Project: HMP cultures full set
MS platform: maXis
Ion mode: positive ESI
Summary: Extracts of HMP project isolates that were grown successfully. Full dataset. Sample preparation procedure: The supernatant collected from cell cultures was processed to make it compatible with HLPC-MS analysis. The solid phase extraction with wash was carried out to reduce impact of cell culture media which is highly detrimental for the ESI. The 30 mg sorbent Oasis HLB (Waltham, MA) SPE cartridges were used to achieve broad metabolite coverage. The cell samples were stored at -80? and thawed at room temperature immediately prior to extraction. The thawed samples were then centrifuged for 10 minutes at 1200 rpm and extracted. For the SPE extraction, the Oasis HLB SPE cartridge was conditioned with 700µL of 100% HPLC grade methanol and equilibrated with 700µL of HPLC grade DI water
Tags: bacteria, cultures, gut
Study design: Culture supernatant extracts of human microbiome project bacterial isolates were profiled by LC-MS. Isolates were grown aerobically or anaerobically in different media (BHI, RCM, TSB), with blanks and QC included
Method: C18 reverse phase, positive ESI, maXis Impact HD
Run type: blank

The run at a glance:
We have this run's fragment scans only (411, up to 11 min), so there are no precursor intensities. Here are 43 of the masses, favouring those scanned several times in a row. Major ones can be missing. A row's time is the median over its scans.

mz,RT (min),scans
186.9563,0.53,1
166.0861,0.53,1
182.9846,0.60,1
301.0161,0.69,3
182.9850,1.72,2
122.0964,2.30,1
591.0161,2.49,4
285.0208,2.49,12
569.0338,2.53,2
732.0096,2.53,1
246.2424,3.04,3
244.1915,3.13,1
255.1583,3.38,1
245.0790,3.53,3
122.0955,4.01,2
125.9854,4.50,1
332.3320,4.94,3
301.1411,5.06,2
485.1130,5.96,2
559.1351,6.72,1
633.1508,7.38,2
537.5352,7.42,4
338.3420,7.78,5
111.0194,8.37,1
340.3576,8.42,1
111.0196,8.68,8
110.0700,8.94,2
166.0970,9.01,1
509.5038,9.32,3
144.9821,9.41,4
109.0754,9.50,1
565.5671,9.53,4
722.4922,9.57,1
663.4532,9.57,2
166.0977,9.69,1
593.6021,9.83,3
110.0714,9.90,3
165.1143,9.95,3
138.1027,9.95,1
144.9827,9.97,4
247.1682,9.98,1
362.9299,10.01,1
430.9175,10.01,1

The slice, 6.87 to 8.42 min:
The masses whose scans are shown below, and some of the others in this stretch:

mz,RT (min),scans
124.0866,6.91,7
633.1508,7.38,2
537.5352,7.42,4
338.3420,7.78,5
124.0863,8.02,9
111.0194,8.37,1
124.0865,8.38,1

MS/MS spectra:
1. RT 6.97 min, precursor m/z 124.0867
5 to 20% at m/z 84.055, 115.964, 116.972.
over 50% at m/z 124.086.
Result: Best ion formula, uncertain: C6H10N3+. This scan alone may not settle the call.

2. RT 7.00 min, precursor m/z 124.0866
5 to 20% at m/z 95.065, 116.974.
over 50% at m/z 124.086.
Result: Best ion formula, uncertain: C6H10N3+. This scan alone may not settle the call.

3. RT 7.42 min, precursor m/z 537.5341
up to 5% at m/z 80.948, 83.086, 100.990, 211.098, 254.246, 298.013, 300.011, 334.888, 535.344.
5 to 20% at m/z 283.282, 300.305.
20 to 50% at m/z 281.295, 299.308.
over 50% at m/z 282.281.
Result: Tentatively N-[2-(hexadecanoylamino)ethyl]hexadecanamide, CCCCCCCCCCCCCCCC(=O)NCCNC(=O)CCCCCCCCCCCCCCC or a related isomer (C34H68N2O2, [M+H]+). Estimated probability 0.63. Likely class: Fatty Acyls. This scan alone may not settle the call.
Annotated peaks: 281.295: C18H37N2+; 282.281: C18H36NO+

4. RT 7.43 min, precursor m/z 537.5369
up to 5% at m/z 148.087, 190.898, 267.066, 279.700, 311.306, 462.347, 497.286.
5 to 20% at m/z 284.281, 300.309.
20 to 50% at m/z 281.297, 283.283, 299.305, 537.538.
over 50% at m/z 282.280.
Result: Tentatively N-[2-(hexadecanoylamino)ethyl]hexadecanamide, CCCCCCCCCCCCCCCC(=O)NCCNC(=O)CCCCCCCCCCCCCCC or a related isomer (C34H68N2O2, [M+H]+). Estimated probability 0.63. Likely class: Fatty Acyls. This scan alone may not settle the call.
Annotated peaks: 282.280: C18H36NO+; 299.305: C18H39N2O+; 537.538: C34H69N2O2+ (precursor)

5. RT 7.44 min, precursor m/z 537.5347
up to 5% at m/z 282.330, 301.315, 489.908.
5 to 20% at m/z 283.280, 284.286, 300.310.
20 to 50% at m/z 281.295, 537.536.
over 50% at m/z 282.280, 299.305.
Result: Tentatively N-[2-(hexadecanoylamino)ethyl]hexadecanamide, CCCCCCCCCCCCCCCC(=O)NCCNC(=O)CCCCCCCCCCCCCCC or a related isomer (C34H68N2O2, [M+H]+). Estimated probability 0.67. Likely class: Fatty Acyls.
Annotated peaks: 281.295: C18H37N2+; 282.280: C18H36NO+; 299.305: C18H39N2O+; 537.536: C34H69N2O2+ (precursor)

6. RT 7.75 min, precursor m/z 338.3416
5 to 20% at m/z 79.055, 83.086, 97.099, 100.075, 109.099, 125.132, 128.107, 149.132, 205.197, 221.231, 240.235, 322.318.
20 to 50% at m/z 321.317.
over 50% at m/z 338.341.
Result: C22H44NO+; most likely C22H43NO as [M+H]+. No structure assigned.

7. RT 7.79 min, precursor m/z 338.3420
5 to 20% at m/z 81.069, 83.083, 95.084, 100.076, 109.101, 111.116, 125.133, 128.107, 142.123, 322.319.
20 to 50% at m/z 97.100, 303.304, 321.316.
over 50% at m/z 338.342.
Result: Tentatively the lipid FA 22:1 amide (C22H43NO, [M+H]+). Estimated probability 0.63.
Annotated peaks: 81.069: C6H9+; 97.100: C7H13+; 100.076: C5H10NO+; 109.101: C8H13+; 111.116: C8H15+; 125.133: C9H17+; 128.107: C7H14NO+; 142.123: C8H16NO+ (C14H28 lost); 303.304: C22H39+ (H2O + NH3 lost); 321.316: C22H41O+ (NH3 lost); 338.342: C22H44NO+ (precursor)

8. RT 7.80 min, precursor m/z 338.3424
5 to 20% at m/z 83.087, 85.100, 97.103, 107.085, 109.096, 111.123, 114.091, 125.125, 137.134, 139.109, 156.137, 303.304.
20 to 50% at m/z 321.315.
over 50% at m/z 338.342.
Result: Likely the lipid FA 22:1 amide (C22H43NO, [M+H]+).

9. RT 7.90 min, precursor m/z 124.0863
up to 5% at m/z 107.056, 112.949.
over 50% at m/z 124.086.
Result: The ion is C6H10N3+. This scan alone may not settle the call.

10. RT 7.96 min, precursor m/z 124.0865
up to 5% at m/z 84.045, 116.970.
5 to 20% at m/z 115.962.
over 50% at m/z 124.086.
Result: The ion is C6H10N3+. This scan alone may not settle the call.

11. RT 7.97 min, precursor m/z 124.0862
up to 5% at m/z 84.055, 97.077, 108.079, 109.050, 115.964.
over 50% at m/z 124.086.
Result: Best ion formula, uncertain: C6H10N3+. This scan alone may not settle the call.

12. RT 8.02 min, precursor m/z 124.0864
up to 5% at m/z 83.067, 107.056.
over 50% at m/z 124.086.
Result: The ion is C6H10N3+. This scan alone may not settle the call.

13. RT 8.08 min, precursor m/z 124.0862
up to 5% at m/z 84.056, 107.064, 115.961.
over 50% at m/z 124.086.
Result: C6H10N3+; most likely C6H9N3 as [M+H]+. No structure assigned.

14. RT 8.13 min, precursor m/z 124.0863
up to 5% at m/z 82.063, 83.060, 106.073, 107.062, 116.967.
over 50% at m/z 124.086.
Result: The ion is C6H10N3+. This scan alone may not settle the call.

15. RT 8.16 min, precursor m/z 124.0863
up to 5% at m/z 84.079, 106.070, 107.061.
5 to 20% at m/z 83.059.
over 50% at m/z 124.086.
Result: The ion is C6H10N3+. This scan alone may not settle the call.

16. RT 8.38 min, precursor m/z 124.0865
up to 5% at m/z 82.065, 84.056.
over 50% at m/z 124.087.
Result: Best ion formula, uncertain: C6H10N3+. Estimated probability 0.87.
Annotated peaks: 82.065: C5H8N+ (CH2N2 lost); 84.056: C3H6N3+ (C3H4 lost); 124.087: C6H10N3+ (precursor)

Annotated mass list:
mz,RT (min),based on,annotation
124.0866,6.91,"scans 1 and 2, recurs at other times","tentatively C6H10N3+ (perhaps background, or a peak's tail)"
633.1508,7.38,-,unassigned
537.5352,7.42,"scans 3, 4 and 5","tentatively N-[2-(hexadecanoylamino)ethyl]hexadecanamide or an isomer, C34H68N2O2 [M+H]+, usually a lab contaminant"
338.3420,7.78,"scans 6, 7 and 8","likely FA 22:1 amide, C22H43NO [M+H]+, usually a lab contaminant"
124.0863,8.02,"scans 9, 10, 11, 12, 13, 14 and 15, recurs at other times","probably C6H9N3 [M+H]+ (perhaps background, or a peak's tail)"
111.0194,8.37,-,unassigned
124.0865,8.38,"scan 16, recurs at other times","tentatively C6H10N3+ (perhaps background, or a peak's tail)"